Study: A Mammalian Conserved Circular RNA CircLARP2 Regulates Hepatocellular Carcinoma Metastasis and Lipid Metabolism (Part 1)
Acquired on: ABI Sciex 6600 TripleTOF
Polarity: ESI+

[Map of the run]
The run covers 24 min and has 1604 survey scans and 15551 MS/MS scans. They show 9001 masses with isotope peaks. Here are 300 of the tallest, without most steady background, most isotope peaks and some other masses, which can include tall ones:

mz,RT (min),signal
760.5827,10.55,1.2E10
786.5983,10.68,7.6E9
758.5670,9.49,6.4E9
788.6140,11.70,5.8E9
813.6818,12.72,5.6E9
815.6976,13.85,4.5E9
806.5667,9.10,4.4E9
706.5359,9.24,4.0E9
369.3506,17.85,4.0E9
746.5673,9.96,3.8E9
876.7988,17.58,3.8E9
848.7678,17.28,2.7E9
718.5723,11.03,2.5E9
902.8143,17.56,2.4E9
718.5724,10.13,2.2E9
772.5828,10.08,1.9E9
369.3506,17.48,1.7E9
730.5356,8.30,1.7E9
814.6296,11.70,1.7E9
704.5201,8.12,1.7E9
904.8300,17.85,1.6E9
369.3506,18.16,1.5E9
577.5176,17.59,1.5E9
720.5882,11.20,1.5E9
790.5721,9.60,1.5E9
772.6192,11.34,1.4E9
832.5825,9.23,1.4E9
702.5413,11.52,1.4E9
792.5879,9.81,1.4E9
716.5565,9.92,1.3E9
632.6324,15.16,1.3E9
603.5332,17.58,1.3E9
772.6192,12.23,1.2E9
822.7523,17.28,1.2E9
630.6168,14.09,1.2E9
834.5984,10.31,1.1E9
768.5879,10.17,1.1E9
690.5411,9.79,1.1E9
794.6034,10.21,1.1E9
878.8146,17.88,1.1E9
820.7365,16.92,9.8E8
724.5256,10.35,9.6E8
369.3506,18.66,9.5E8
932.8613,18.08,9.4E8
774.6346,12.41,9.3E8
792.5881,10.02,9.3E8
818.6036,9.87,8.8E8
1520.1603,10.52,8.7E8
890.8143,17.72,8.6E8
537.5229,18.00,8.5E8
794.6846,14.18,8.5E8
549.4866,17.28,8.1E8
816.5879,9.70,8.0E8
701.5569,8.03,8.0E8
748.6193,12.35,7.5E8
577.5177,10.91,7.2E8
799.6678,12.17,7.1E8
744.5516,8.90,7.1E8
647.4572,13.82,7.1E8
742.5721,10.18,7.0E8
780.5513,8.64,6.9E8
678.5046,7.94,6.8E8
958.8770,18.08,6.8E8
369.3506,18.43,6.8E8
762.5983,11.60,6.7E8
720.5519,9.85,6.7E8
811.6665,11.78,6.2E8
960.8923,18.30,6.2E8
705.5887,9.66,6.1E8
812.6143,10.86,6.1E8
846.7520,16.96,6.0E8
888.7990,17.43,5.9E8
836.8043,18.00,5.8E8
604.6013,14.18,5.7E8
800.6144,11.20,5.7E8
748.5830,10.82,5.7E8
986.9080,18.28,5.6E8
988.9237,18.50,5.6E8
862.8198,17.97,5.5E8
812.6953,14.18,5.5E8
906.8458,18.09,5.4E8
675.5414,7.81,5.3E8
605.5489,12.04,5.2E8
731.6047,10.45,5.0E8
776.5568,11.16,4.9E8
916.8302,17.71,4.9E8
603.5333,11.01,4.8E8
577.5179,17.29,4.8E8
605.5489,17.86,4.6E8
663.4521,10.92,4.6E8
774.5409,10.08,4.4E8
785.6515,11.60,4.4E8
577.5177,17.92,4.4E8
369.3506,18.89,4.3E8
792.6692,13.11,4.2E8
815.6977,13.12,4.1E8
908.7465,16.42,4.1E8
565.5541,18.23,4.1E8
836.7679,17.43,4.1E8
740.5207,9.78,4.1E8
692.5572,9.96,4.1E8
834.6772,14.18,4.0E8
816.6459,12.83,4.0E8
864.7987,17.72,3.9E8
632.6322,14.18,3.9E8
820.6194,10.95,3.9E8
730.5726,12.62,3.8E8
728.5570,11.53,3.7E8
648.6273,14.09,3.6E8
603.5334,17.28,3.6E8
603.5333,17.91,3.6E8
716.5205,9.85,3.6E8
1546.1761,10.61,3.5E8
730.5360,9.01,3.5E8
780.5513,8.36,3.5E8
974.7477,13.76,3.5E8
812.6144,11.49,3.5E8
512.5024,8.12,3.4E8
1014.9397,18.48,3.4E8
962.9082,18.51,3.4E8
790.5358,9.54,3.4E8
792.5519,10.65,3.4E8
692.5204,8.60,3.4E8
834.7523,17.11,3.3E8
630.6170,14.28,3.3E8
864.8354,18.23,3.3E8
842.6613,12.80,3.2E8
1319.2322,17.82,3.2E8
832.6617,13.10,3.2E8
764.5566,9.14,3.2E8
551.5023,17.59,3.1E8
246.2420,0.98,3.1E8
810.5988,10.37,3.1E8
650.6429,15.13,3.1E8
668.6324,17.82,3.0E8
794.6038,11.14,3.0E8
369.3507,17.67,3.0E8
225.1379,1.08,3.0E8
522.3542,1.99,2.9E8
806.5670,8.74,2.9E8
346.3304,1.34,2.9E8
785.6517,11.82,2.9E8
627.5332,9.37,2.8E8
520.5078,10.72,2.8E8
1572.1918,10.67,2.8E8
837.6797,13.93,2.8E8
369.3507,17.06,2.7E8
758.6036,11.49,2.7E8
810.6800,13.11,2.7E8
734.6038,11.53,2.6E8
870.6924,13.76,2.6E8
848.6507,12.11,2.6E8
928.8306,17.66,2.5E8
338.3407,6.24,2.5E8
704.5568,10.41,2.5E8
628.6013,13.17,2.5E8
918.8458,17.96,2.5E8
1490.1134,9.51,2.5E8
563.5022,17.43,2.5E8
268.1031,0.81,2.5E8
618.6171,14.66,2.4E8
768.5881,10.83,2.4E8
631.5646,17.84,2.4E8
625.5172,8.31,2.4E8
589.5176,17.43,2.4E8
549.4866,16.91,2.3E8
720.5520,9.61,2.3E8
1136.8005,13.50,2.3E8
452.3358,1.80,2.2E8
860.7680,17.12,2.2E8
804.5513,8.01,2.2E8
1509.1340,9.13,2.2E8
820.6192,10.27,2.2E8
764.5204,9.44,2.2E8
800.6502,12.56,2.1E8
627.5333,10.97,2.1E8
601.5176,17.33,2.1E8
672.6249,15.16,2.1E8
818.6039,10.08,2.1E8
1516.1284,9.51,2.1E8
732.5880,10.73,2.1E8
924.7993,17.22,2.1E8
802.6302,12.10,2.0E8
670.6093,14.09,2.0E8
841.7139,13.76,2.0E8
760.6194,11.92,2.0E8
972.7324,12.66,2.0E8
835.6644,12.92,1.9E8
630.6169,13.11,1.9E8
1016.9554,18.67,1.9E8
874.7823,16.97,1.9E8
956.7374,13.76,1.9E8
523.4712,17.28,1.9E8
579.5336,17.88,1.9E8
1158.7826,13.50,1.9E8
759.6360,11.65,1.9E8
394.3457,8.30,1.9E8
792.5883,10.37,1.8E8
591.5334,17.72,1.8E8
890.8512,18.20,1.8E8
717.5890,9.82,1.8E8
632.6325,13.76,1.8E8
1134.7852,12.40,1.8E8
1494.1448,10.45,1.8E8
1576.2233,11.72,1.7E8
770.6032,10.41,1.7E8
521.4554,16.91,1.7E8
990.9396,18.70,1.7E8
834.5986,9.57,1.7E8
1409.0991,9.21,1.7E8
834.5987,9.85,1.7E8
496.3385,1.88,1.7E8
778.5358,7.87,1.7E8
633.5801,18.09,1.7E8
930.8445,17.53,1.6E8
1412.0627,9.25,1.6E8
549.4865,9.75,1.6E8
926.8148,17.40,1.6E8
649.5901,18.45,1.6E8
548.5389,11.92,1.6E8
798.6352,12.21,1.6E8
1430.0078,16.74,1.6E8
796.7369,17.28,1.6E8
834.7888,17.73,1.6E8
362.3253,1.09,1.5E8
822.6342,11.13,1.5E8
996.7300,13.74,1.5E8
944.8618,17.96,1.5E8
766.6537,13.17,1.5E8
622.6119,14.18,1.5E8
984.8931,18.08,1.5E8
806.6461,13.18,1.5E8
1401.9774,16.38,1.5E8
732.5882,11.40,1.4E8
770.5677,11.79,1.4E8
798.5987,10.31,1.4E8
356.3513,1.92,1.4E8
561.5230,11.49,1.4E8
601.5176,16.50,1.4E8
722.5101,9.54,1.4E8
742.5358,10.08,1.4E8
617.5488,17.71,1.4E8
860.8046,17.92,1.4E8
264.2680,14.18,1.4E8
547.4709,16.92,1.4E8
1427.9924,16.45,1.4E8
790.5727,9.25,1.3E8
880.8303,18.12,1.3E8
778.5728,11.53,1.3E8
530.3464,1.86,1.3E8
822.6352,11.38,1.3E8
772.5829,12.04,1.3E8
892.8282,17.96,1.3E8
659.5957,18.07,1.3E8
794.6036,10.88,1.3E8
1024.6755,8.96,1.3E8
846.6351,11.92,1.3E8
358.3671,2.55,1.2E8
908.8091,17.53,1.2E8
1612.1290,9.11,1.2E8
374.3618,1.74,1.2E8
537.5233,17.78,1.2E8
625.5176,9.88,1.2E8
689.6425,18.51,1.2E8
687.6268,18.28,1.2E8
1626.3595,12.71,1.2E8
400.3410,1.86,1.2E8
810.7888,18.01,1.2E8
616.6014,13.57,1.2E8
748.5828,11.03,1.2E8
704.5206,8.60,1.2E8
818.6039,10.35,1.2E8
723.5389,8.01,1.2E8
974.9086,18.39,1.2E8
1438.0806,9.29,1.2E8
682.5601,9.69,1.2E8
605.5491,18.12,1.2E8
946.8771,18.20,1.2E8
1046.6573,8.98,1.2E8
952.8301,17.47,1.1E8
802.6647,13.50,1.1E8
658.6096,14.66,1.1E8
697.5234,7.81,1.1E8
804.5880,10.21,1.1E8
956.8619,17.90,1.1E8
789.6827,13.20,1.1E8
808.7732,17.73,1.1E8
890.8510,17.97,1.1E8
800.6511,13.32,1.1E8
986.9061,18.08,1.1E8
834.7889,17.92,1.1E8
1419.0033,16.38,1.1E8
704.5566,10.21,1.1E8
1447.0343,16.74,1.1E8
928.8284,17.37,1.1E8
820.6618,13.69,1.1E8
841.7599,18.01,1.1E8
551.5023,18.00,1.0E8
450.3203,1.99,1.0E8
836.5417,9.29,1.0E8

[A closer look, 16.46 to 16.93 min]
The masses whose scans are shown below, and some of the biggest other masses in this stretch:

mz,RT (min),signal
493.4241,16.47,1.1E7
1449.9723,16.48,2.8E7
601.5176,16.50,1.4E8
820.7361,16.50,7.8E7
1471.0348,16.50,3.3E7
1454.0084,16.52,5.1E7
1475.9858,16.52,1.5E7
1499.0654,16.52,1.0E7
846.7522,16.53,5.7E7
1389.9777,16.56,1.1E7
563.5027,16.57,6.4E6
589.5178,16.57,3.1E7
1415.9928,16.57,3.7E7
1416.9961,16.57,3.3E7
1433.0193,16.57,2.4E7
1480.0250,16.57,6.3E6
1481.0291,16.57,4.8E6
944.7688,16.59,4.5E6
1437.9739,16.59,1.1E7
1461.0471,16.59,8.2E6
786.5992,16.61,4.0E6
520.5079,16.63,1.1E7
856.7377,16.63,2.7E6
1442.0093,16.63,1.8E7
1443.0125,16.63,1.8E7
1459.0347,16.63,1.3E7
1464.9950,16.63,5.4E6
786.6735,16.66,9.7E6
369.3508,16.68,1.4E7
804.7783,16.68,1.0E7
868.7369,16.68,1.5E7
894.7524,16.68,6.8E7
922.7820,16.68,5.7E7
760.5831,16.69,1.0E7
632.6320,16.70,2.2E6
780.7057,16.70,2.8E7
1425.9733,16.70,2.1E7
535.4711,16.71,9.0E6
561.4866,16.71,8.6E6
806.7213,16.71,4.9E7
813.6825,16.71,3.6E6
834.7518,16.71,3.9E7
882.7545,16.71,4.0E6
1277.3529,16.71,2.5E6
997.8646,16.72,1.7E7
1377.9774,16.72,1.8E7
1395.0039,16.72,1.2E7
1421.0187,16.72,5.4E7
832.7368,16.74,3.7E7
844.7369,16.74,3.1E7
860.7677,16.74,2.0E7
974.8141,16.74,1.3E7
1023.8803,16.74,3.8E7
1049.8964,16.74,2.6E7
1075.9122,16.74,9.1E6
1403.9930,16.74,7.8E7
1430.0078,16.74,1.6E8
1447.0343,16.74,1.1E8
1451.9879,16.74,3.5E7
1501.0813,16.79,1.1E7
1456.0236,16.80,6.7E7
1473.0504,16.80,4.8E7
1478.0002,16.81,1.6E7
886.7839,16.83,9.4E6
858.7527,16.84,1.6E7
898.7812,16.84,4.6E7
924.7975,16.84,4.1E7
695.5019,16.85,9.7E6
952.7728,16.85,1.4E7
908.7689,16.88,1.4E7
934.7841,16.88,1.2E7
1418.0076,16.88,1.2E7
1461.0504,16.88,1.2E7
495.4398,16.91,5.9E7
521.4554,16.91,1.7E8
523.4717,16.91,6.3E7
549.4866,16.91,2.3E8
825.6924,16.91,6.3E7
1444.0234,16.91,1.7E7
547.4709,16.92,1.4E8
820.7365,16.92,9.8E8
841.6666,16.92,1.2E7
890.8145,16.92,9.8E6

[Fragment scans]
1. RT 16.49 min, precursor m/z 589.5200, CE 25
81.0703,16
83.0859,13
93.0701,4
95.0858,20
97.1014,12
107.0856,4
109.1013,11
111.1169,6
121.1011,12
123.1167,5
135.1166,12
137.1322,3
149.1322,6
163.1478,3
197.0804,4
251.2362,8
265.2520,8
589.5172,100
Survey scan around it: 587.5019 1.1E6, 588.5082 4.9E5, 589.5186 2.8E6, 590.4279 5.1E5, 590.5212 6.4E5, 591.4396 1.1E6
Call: Ion formula probably C38H69O4+.
Annotated peaks: m/z 81.0703 C6H9+ | m/z 83.0859 C6H11+ | m/z 93.0701 C7H9+ | m/z 95.0858 C7H11+ | m/z 97.1014 C7H13+ | m/z 107.0856 C8H11+ | m/z 109.1013 C8H13+ | m/z 111.1169 C8H15+ | m/z 121.1011 C9H13+ | m/z 123.1167 C9H15+ | m/z 135.1166 C10H15+ | m/z 137.1322 C10H17+ | m/z 149.1322 C11H17+ | m/z 163.1478 C12H19+ | m/z 197.0804 C10H13O4+ | m/z 251.2362 C17H31O+ | m/z 265.2520 C18H33O+ | m/z 589.5172 precursor

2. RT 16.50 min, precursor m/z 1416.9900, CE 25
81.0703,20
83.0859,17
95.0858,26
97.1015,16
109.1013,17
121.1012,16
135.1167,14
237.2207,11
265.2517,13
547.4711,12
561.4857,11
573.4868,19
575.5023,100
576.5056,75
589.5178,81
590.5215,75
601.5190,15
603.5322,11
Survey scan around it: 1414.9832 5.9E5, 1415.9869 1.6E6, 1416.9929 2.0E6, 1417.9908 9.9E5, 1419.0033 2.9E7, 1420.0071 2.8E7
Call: Ion formula probably C77H144NO17P2+. Another ion of the same compound would help confirm this. Much of the strong signal is not assigned to this ion.

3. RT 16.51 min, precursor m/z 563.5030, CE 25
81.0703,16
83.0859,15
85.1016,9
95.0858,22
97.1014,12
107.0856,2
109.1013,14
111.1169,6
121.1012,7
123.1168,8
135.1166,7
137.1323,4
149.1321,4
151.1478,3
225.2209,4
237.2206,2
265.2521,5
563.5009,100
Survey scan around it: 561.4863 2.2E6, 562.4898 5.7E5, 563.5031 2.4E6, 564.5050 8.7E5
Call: C36H67O4+; most likely C36H68O5 as [M+H-H2O]+. No structure assigned. Class: Glycerolipids.
Annotated peaks: m/z 81.0703 C6H9+ | m/z 83.0859 C6H11+ | m/z 85.1016 C6H13+ | m/z 95.0858 C7H11+ | m/z 97.1014 C7H13+ | m/z 107.0856 C8H11+ | m/z 109.1013 C8H13+ | m/z 111.1169 C8H15+ | m/z 121.1012 C9H13+ | m/z 123.1168 C9H15+ | m/z 135.1166 C10H15+ | m/z 137.1323 C10H17+ | m/z 149.1321 C11H17+ | m/z 151.1478 C11H19+ | m/z 225.2209 C15H29O+ | m/z 237.2206 C16H29O+ | m/z 265.2521 C18H33O+ | m/z 563.5009 precursor

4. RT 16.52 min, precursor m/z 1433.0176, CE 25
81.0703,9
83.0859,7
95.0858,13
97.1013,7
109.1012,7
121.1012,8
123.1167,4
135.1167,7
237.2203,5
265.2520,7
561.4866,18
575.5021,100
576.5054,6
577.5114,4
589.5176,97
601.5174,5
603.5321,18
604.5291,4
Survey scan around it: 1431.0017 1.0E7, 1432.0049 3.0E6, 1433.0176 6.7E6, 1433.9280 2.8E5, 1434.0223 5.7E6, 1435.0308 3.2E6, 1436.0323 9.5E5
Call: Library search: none. No formula scored well. By mass alone: 135.1167 C10H15+, 121.1012 C9H13+, 109.1012 C8H13+, 97.1013 C7H13+, 95.0858 C7H11+, 83.0859 C6H11+, 81.0703 C6H9+.

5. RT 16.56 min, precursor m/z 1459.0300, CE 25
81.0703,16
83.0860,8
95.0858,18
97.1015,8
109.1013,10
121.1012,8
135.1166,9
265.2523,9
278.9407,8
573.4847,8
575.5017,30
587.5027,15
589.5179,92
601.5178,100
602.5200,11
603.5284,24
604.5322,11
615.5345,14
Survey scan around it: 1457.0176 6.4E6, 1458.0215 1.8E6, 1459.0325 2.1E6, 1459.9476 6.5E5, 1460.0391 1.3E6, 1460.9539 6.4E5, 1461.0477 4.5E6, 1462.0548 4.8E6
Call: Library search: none. No formula scored well. By mass alone: 135.1166 C10H15+, 121.1012 C9H13+, 109.1013 C8H13+, 97.1015 C7H13+, 95.0858 C7H11+, 83.0860 C6H11+, 81.0703 C6H9+.

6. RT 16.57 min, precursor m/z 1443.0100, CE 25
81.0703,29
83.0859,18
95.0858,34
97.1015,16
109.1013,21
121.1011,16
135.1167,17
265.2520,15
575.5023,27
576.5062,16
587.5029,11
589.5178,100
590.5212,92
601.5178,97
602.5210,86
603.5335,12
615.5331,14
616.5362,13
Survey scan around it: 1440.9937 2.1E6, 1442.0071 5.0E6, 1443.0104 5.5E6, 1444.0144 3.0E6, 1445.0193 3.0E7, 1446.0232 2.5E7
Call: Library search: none. No formula scored well. By mass alone: 135.1167 C10H15+, 121.1011 C9H13+, 109.1013 C8H13+, 97.1015 C7H13+, 95.0858 C7H11+, 83.0859 C6H11+, 81.0703 C6H9+.

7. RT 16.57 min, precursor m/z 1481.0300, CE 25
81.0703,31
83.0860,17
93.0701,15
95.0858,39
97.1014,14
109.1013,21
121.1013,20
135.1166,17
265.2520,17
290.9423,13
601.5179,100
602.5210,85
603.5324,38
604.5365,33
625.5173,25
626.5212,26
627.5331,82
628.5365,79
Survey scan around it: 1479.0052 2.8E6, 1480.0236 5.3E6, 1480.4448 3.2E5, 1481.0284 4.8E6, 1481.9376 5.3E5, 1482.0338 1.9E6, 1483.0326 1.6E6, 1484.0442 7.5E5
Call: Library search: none. No formula scored well. By mass alone: 135.1166 C10H15+, 121.1013 C9H13+, 109.1013 C8H13+, 97.1014 C7H13+, 95.0858 C7H11+, 93.0701 C7H9+, 83.0860 C6H11+, 81.0703 C6H9+.

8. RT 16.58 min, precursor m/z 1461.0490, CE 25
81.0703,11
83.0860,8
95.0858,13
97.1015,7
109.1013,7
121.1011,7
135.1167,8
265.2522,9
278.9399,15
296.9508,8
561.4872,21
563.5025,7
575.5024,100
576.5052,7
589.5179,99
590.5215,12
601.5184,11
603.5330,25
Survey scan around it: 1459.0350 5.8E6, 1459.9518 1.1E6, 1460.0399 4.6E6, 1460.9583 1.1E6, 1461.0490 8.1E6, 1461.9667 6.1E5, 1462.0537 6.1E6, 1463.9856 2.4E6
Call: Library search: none. No formula scored well. By mass alone: 135.1167 C10H15+, 121.1011 C9H13+, 109.1013 C8H13+, 97.1015 C7H13+, 95.0858 C7H11+, 83.0860 C6H11+, 81.0703 C6H9+.

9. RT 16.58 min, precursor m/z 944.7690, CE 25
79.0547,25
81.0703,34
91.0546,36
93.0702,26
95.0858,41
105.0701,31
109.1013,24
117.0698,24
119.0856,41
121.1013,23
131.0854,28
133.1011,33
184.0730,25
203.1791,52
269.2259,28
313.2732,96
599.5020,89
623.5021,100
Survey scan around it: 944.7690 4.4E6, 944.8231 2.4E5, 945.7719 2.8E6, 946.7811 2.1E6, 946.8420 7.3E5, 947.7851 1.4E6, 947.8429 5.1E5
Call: Ion formula probably C61H102NO6+.
Annotated peaks: m/z 79.0547 C6H7+ | m/z 81.0703 C6H9+ | m/z 91.0546 C7H7+ | m/z 93.0702 C7H9+ | m/z 95.0858 C7H11+ | m/z 105.0701 C8H9+ | m/z 109.1013 C8H13+ | m/z 117.0698 C9H9+ | m/z 119.0856 C9H11+ | m/z 121.1013 C9H13+ | m/z 131.0854 C10H11+ | m/z 133.1011 C10H13+ | m/z 203.1791 C15H23+ | m/z 269.2259 C20H29+ | m/z 313.2732 C19H37O3+ | m/z 599.5020 C39H67O4+ | m/z 623.5021 C41H67O4+

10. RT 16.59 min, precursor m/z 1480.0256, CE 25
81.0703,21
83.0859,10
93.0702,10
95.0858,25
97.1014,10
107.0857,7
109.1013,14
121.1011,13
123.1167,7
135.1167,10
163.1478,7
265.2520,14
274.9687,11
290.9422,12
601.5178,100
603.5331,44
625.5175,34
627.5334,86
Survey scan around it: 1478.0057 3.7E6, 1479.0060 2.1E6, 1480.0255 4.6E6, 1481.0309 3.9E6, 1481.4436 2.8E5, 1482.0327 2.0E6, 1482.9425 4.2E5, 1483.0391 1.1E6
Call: Ion formula probably C81H150NaO17P2+. Another ion of the same compound would help confirm this. Much of the strong signal is not assigned to this ion.

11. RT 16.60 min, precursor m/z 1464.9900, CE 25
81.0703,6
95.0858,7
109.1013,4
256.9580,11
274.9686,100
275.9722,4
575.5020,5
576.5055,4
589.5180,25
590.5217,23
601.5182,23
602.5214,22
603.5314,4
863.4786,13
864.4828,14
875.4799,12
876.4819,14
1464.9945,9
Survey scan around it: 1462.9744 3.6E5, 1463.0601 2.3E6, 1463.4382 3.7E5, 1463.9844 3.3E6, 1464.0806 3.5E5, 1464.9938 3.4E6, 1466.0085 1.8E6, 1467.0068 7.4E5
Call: Ion formula probably C79H145NNaO17P2+. Another ion of the same compound would help confirm this. Much of the strong signal is not assigned to this ion.

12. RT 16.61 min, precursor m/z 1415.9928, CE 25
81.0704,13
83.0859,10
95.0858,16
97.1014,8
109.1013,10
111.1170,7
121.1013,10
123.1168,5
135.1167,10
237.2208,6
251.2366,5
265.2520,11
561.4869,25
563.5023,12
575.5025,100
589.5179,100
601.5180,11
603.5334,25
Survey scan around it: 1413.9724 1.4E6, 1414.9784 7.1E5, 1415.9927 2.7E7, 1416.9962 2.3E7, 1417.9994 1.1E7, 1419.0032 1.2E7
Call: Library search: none. No formula scored well. By mass alone: 135.1167 C10H15+, 123.1168 C9H15+, 121.1013 C9H13+, 111.1170 C8H15+, 109.1013 C8H13+, 97.1014 C7H13+, 95.0858 C7H11+, 83.0859 C6H11+, 81.0704 C6H9+.

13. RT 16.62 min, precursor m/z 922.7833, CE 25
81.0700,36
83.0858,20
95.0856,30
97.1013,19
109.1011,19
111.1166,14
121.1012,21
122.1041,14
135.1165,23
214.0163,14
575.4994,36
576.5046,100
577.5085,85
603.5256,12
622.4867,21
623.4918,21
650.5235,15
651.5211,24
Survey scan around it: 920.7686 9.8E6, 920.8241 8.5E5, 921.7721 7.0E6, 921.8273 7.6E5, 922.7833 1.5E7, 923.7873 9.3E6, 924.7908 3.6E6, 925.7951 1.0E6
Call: Ion formula probably C59H104NO6+. Class: Glycerolipids.
Annotated peaks: m/z 81.0700 C6H9+ | m/z 83.0858 C6H11+ | m/z 95.0856 C7H11+ | m/z 97.1013 C7H13+ | m/z 109.1011 C8H13+ | m/z 111.1166 C8H15+ | m/z 121.1012 C9H13+ | m/z 135.1165 C10H15+ | m/z 577.5085 C36H67NO4+• | m/z 623.4918 C40H65NO4+• | m/z 651.5211 C42H69NO4+•

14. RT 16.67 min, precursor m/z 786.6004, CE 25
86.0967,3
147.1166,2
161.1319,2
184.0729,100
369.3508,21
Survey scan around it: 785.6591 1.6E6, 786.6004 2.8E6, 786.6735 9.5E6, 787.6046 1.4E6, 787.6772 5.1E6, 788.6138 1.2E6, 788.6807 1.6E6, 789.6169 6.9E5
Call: The ion is C44H85NO8P+. Class: Glycerophospholipids. A better scan would help confirm this. The spectrum may be mixed.
Annotated peaks: m/z 184.0729 C5H15NO4P+ | m/z 369.3508 C27H45+

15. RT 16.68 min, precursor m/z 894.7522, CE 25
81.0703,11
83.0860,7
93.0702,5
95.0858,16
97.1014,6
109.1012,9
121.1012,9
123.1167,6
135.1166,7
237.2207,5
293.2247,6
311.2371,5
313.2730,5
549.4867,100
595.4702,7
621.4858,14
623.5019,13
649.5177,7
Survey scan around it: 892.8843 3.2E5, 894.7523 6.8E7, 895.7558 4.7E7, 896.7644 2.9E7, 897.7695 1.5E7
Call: Lipid: TG 54:7 (C57H96O6, [M+NH4]+).
Annotated peaks: m/z 81.0703 C6H9+ | m/z 83.0860 C6H11+ | m/z 93.0702 C7H9+ | m/z 95.0858 C7H11+ | m/z 97.1014 C7H13+ | m/z 109.1012 C8H13+ | m/z 121.1012 C9H13+ | m/z 123.1167 C9H15+ | m/z 135.1166 C10H15+ | m/z 237.2207 C16H29O+ | m/z 311.2371 C22H31O+ | m/z 313.2730 C19H37O3+ | m/z 549.4867 C35H65O4+ | m/z 623.5019 C41H67O4+ | m/z 649.5177 C43H69O4+

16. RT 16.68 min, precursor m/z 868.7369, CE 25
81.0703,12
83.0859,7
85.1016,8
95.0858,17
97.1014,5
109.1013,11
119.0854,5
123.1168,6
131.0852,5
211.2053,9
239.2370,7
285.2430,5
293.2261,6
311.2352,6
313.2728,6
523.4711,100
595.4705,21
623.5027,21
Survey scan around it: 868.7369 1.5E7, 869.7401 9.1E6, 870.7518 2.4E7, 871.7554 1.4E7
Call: Ion formula probably C55H98NO6+.
Annotated peaks: m/z 81.0703 C6H9+ | m/z 83.0859 C6H11+ | m/z 85.1016 C6H13+ | m/z 95.0858 C7H11+ | m/z 97.1014 C7H13+ | m/z 109.1013 C8H13+ | m/z 119.0854 C9H11+ | m/z 123.1168 C9H15+ | m/z 131.0852 C10H11+ | m/z 211.2053 C14H27O+ | m/z 239.2370 C16H31O+ | m/z 285.2430 C17H33O3+ | m/z 293.2261 C22H29+ | m/z 523.4711 C33H63O4+ | m/z 623.5027 C41H67O4+

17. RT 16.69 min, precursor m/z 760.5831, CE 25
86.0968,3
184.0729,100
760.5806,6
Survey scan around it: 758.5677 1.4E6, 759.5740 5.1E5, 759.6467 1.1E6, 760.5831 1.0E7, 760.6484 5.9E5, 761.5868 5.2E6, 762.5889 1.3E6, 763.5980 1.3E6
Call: C42H83NO8P+; most likely C42H82NO8P as [M+H]+. No structure assigned. Class: Glycerophospholipids.
Annotated peaks: m/z 184.0729 C5H15NO4P+ | m/z 760.5806 precursor

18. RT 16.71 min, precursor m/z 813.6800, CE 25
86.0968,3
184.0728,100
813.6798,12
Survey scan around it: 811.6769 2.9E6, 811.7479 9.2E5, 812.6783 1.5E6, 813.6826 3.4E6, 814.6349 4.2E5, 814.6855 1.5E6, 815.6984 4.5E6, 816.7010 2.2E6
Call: C47H94N2O6P+; most likely C47H93N2O6P as [M+H]+. No structure assigned. Class: Sphingolipids.
Annotated peaks: m/z 184.0728 C5H15NO4P+ | m/z 813.6798 precursor

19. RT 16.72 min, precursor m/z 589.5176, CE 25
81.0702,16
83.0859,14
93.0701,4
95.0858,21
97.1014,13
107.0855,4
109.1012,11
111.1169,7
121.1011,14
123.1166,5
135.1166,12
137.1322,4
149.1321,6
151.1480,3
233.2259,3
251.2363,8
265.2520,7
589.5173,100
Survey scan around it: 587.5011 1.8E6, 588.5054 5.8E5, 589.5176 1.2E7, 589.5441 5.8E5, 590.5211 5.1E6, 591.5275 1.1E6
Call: The ion is C38H69O4+. Class: Glycerolipids.
Annotated peaks: m/z 81.0702 C6H9+ | m/z 83.0859 C6H11+ | m/z 93.0701 C7H9+ | m/z 95.0858 C7H11+ | m/z 97.1014 C7H13+ | m/z 107.0855 C8H11+ | m/z 109.1012 C8H13+ | m/z 111.1169 C8H15+ | m/z 121.1011 C9H13+ | m/z 123.1166 C9H15+ | m/z 135.1166 C10H15+ | m/z 137.1322 C10H17+ | m/z 149.1321 C11H17+ | m/z 151.1480 C11H19+ | m/z 233.2259 C17H29+ | m/z 251.2363 C17H31O+ | m/z 265.2520 C18H33O+ | m/z 589.5173 precursor

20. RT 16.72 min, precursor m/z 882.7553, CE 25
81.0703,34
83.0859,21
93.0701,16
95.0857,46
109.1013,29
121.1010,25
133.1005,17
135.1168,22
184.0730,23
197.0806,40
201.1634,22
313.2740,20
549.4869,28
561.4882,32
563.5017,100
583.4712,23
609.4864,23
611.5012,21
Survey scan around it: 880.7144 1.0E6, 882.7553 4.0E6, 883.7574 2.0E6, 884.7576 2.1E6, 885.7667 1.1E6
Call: Level 3: TG 53:6 | C56H96O6 | [M+NH4]+.
Annotated peaks: m/z 81.0703 C6H9+ | m/z 83.0859 C6H11+ | m/z 93.0701 C7H9+ | m/z 95.0857 C7H11+ | m/z 109.1013 C8H13+ | m/z 121.1010 C9H13+ | m/z 133.1005 C10H13+ | m/z 135.1168 C10H15+ | m/z 197.0806 C10H13O4+ | m/z 201.1634 C15H21+ | m/z 313.2740 C19H37O3+ | m/z 549.4869 C35H65O4+ | m/z 561.4882 C36H65O4+ | m/z 583.4712 C38H63O4+ | m/z 609.4864 C40H65O4+

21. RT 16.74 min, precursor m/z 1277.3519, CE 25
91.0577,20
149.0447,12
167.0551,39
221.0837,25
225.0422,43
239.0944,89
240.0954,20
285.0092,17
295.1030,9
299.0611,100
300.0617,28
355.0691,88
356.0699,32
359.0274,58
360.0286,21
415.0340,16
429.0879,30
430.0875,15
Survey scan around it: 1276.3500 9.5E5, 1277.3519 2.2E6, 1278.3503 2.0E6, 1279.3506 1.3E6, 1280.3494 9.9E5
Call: Reads as siloxane background ion.

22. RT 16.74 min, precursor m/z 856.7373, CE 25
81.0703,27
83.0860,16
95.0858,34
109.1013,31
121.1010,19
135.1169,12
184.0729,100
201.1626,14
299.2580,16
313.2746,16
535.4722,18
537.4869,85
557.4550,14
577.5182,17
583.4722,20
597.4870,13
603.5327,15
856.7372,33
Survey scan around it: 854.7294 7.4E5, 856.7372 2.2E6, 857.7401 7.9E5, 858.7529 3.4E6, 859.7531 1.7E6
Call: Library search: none. No formula scored well. By mass alone: 135.1169 C10H15+, 121.1010 C9H13+, 109.1013 C8H13+, 95.0858 C7H11+, 83.0860 C6H11+, 81.0703 C6H9+.

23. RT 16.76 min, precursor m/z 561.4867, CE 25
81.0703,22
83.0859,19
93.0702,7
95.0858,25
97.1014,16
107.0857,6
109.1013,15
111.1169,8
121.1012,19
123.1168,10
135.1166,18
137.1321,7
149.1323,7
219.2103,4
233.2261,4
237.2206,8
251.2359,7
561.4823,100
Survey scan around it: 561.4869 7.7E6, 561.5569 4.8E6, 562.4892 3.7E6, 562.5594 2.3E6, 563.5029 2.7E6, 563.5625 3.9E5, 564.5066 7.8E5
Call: Level 3: C18H32O2 | [2M+H]+ | FA 18:2 or isomer. Belongs to fatty acid.
Annotated peaks: m/z 81.0703 C6H9+ | m/z 83.0859 C6H11+ | m/z 93.0702 C7H9+ | m/z 95.0858 C7H11+ | m/z 97.1014 C7H13+ | m/z 107.0857 C8H11+ | m/z 109.1013 C8H13+ | m/z 111.1169 C8H15+ | m/z 121.1012 C9H13+ | m/z 123.1168 C9H15+ | m/z 135.1166 C10H15+ | m/z 137.1321 C10H17+ | m/z 149.1323 C11H17+ | m/z 561.4823 precursor

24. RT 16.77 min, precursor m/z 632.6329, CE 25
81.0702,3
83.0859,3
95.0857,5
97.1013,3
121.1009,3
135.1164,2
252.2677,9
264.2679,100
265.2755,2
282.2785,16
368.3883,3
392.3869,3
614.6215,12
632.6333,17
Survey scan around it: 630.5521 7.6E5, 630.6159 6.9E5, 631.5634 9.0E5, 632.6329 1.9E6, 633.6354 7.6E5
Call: [M+H-H2O]+ of Cer 18:1;O2/24:0, C42H83NO3 (rule-based lipid annotation).
Annotated peaks: m/z 95.0857 C7H11+ | m/z 264.2679 C18H34N+ | m/z 282.2785 C18H36NO+ | m/z 632.6333 precursor

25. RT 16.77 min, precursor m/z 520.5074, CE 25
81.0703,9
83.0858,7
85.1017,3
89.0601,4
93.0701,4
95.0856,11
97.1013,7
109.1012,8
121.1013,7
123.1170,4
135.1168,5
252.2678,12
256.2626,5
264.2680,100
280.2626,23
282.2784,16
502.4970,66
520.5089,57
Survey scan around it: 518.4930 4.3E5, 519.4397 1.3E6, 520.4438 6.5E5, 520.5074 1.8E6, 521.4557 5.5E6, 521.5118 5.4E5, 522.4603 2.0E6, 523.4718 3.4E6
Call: Lipid: Cer 18:1;O2/16:0 (C34H67NO3, [M+H-H2O]+).
Annotated peaks: m/z 81.0703 C6H9+ | m/z 83.0858 C6H11+ | m/z 93.0701 C7H9+ | m/z 95.0856 C7H11+ | m/z 97.1013 C7H13+ | m/z 109.1012 C8H13+ | m/z 121.1013 C9H13+ | m/z 135.1168 C10H15+ | m/z 252.2678 C17H34N+ | m/z 264.2680 C18H34N+ | m/z 282.2784 C18H36NO+ | m/z 502.4970 C34H64NO+ | m/z 520.5089 precursor

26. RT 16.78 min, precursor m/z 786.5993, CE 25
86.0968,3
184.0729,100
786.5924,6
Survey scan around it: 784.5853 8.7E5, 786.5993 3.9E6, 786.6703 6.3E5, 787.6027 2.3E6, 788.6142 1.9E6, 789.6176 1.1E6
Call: The ion is C44H85NO8P+. Class: Glycerophospholipids.
Annotated peaks: m/z 184.0729 C5H15NO4P+ | m/z 786.5924 precursor

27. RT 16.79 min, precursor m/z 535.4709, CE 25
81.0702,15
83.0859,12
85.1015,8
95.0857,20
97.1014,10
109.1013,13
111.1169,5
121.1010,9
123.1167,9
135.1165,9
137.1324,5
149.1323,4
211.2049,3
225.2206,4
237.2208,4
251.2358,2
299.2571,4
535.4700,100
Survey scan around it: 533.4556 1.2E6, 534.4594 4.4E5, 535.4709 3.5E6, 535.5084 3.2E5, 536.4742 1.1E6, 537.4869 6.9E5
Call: The ion is C34H63O4+. Class: Glycerolipids.
Annotated peaks: m/z 81.0702 C6H9+ | m/z 83.0859 C6H11+ | m/z 85.1015 C6H13+ | m/z 95.0857 C7H11+ | m/z 97.1014 C7H13+ | m/z 109.1013 C8H13+ | m/z 111.1169 C8H15+ | m/z 121.1010 C9H13+ | m/z 123.1167 C9H15+ | m/z 135.1165 C10H15+ | m/z 137.1324 C10H17+ | m/z 149.1323 C11H17+ | m/z 211.2049 C14H27O+ | m/z 225.2206 C15H29O+ | m/z 237.2208 C16H29O+ | m/z 535.4700 precursor

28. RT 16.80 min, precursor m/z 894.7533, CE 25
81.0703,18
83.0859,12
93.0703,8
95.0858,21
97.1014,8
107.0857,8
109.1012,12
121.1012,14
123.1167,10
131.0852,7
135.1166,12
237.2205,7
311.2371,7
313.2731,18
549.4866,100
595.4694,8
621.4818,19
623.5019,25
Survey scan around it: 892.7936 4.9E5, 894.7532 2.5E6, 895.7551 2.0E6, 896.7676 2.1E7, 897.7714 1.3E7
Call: C57H100NO6+; most likely C57H96O6 as [M+NH4]+. No structure assigned. Class: Glycerolipids.
Annotated peaks: m/z 81.0703 C6H9+ | m/z 83.0859 C6H11+ | m/z 93.0703 C7H9+ | m/z 95.0858 C7H11+ | m/z 97.1014 C7H13+ | m/z 107.0857 C8H11+ | m/z 109.1012 C8H13+ | m/z 121.1012 C9H13+ | m/z 123.1167 C9H15+ | m/z 131.0852 C10H11+ | m/z 135.1166 C10H15+ | m/z 237.2205 C16H29O+ | m/z 311.2371 C22H31O+ | m/z 313.2731 C19H37O3+ | m/z 549.4866 C35H65O4+ | m/z 623.5019 C41H67O4+

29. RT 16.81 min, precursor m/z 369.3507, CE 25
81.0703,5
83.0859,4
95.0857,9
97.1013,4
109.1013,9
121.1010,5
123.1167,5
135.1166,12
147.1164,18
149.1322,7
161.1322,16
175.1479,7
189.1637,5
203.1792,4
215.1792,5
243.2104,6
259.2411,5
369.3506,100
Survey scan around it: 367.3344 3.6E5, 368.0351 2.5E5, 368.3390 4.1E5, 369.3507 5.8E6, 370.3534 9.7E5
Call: The ion is C27H45+. Class: Steroids and steroid derivatives.
Annotated peaks: m/z 81.0703 C6H9+ | m/z 83.0859 C6H11+ | m/z 95.0857 C7H11+ | m/z 97.1013 C7H13+ | m/z 109.1013 C8H13+ | m/z 121.1010 C9H13+ | m/z 123.1167 C9H15+ | m/z 135.1166 C10H15+ | m/z 147.1164 C11H15+ | m/z 149.1322 C11H17+ | m/z 161.1322 C12H17+ | m/z 175.1479 C13H19+ | m/z 189.1637 C14H21+ | m/z 203.1792 C15H23+ | m/z 215.1792 C16H23+ | m/z 243.2104 C18H27+ | m/z 369.3506 precursor

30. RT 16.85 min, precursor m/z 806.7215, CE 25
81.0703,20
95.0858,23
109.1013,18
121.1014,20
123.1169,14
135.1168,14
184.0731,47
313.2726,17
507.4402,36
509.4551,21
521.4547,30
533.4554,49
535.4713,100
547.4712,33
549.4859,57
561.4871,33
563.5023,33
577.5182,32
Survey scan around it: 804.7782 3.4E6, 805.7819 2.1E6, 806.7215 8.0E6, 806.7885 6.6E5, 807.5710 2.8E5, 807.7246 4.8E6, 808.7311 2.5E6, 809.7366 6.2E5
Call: triacylglycerol; TG 47:2; C50H92O6; [M+NH4]+.
Annotated peaks: m/z 81.0703 C6H9+ | m/z 95.0858 C7H11+ | m/z 109.1013 C8H13+ | m/z 121.1014 C9H13+ | m/z 123.1169 C9H15+ | m/z 135.1168 C10H15+ | m/z 507.4402 C32H59O4+ | m/z 533.4554 C34H61O4+ | m/z 535.4713 C34H63O4+ | m/z 547.4712 C35H63O4+ | m/z 561.4871 C36H65O4+ | m/z 563.5023 C36H67O4+ | m/z 577.5182 C37H69O4+

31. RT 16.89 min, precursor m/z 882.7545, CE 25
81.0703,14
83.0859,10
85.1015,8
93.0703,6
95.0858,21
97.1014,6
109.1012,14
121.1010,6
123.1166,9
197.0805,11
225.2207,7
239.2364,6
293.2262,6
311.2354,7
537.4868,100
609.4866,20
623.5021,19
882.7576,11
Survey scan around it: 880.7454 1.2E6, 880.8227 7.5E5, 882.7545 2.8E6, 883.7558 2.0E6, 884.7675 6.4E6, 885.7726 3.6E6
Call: C56H100NO6+; most likely C56H96O6 as [M+NH4]+. No structure assigned. Class: Glycerolipids.
Annotated peaks: m/z 81.0703 C6H9+ | m/z 83.0859 C6H11+ | m/z 85.1015 C6H13+ | m/z 93.0703 C7H9+ | m/z 95.0858 C7H11+ | m/z 97.1014 C7H13+ | m/z 109.1012 C8H13+ | m/z 121.1010 C9H13+ | m/z 123.1166 C9H15+ | m/z 197.0805 C10H13O4+ | m/z 225.2207 C15H29O+ | m/z 239.2364 C16H31O+ | m/z 293.2262 C22H29+ | m/z 537.4868 C34H65O4+ | m/z 609.4866 C40H65O4+ | m/z 623.5021 C41H67O4+ | m/z 882.7576 precursor

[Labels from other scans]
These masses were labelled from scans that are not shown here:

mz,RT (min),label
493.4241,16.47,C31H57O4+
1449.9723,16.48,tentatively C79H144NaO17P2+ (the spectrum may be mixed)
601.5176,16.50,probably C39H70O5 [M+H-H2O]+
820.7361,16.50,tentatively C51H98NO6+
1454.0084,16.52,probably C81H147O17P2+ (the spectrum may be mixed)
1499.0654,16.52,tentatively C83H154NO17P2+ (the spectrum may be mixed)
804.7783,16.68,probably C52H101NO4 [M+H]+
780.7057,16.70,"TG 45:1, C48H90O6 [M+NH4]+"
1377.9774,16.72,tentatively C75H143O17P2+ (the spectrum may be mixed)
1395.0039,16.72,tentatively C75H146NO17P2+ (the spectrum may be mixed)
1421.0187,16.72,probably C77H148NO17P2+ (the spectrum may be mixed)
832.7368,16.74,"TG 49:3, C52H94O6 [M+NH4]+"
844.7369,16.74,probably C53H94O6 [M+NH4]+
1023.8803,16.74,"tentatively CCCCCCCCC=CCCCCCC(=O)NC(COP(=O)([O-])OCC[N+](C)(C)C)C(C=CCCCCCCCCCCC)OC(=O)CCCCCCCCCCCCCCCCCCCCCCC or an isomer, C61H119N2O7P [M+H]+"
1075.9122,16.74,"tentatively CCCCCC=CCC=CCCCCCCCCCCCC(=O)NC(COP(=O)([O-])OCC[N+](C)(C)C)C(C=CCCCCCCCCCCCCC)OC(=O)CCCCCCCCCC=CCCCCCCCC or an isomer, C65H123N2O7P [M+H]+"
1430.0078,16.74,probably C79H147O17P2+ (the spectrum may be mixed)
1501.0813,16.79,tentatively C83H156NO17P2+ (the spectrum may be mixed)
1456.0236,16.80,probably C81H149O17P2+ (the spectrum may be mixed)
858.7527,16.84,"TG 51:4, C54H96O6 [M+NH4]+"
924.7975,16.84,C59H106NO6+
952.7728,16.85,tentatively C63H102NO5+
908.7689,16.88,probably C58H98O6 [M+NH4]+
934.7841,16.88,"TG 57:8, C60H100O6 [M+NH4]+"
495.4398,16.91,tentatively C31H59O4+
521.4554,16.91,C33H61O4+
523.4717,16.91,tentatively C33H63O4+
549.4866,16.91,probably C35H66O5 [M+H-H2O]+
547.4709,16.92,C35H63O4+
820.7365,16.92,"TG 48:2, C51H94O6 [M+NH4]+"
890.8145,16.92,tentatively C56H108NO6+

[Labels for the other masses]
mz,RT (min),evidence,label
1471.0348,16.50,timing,probably [M+NH4]+ of the molecule that gives 1454.0084 (C81H146O17P2)
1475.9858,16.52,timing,probably [M+Na]+ of the molecule that gives 1454.0084 (C81H146O17P2)
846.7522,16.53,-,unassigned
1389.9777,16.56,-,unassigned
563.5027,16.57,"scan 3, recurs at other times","probably C36H68O5 [M+H-H2O]+ (perhaps background, or a peak's tail)"
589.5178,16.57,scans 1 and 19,tentatively C38H69O4+
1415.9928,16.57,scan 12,unassigned
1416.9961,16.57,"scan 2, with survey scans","probably an isotope peak of 1415.9928, and not the ion that its scan alone suggests"
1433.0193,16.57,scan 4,unassigned
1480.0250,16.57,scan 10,tentatively C81H150NaO17P2+ (the spectrum may be mixed)
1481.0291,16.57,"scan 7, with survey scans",probably an isotope peak of 1480.0250
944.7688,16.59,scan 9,tentatively C61H102NO6+
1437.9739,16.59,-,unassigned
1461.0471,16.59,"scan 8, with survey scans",probably an isotope peak of 1459.0347
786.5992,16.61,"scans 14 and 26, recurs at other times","probably C44H85NO8P+ (the spectrum may be mixed) (perhaps background, or a peak's tail)"
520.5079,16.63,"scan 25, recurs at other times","Cer 18:1;O2/16:0, C34H67NO3 [M+H-H2O]+ (perhaps background, or a peak's tail)"
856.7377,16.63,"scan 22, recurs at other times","unassigned (perhaps background, or a peak's tail)"
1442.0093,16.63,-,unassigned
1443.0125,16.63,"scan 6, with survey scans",probably an isotope peak of 1442.0093
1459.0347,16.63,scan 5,unassigned
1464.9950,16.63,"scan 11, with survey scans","probably an isotope peak of 1463.9889, and not the ion that its scan alone suggests"
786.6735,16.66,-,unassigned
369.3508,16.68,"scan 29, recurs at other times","C27H45+ (perhaps background, or a peak's tail)"
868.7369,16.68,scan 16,tentatively C55H98NO6+
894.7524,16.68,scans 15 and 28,"TG 54:7, C57H96O6 [M+NH4]+"
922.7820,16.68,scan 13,tentatively C59H104NO6+
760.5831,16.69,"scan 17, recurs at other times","probably C42H82NO8P [M+H]+ (perhaps background, or a peak's tail)"
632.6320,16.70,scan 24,"Cer 18:1;O2/24:0, C42H83NO3 [M+H-H2O]+"
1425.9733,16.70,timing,probably [M+Na]+ of the molecule that gives 1421.0187 (C77H144O17P2)
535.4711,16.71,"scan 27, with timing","C34H63O4+, probably an in-source fragment of the molecule that gives 806.7213 (TG 47:2)"
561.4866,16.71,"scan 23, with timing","tentatively FA 18:2 or an isomer, C18H32O2 [2M+H]+, though it may just be an in-source fragment of the molecule that gives 806.7213 (TG 47:2)"
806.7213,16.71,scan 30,"TG 47:2, C50H92O6 [M+NH4]+"
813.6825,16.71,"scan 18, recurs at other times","probably C47H93N2O6P [M+H]+ (perhaps background, or a peak's tail)"
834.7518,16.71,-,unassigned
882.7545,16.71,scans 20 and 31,"TG 53:6, C56H96O6 [M+NH4]+"
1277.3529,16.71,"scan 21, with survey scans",probably an isotope peak of 1276.3502
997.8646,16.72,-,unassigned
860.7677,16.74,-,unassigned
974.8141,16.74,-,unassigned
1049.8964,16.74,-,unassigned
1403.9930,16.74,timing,probably [M+H]+ of the molecule that gives 1421.0187 (C77H144O17P2)
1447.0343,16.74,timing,probably [M+NH4]+ of the molecule that gives 1430.0078 (C79H146O17P2)
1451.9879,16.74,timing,probably [M+Na]+ of the molecule that gives 1430.0078 (C79H146O17P2)
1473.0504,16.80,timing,probably [M+NH4]+ of the molecule that gives 1456.0236 (C81H148O17P2)
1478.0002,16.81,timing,probably [M+Na]+ of the molecule that gives 1456.0236 (C81H148O17P2)
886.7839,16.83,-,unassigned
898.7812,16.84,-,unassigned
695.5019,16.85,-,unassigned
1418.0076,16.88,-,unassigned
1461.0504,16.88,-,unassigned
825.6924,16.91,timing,probably [M+Na]+ of the molecule that gives 820.7365 (TG 48:2)
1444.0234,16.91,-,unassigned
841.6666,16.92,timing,probably [M+K]+ of the molecule that gives 820.7365 (TG 48:2)

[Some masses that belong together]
- At 16.52 min, 3 masses probably come from one molecule, C81H146O17P2: 1454.0084 [M+H]+, 1475.9858 [M+Na]+ and 1471.0348 [M+NH4]+.
- At 16.71 min, 2 masses probably come from one molecule, TG 47:2 (C50H92O6): 806.7213 [M+NH4]+ and 535.4711 fragment.
- At 16.72 min, 3 masses probably come from one molecule, C77H144O17P2: 1421.0187 [M+NH4]+, 1403.9930 [M+H]+ and 1425.9733 [M+Na]+.
- At 16.74 min, 3 masses probably come from one molecule, C79H146O17P2: 1430.0078 [M+H]+, 1451.9879 [M+Na]+ and 1447.0343 [M+NH4]+.
- At 16.80 min, 3 masses probably come from one molecule, C81H148O17P2: 1456.0236 [M+H]+, 1478.0002 [M+Na]+ and 1473.0504 [M+NH4]+.
- At 16.92 min, 3 masses probably come from one molecule, TG 48:2 (C51H94O6): 820.7365 [M+NH4]+, 825.6924 [M+Na]+ and 841.6666 [M+K]+.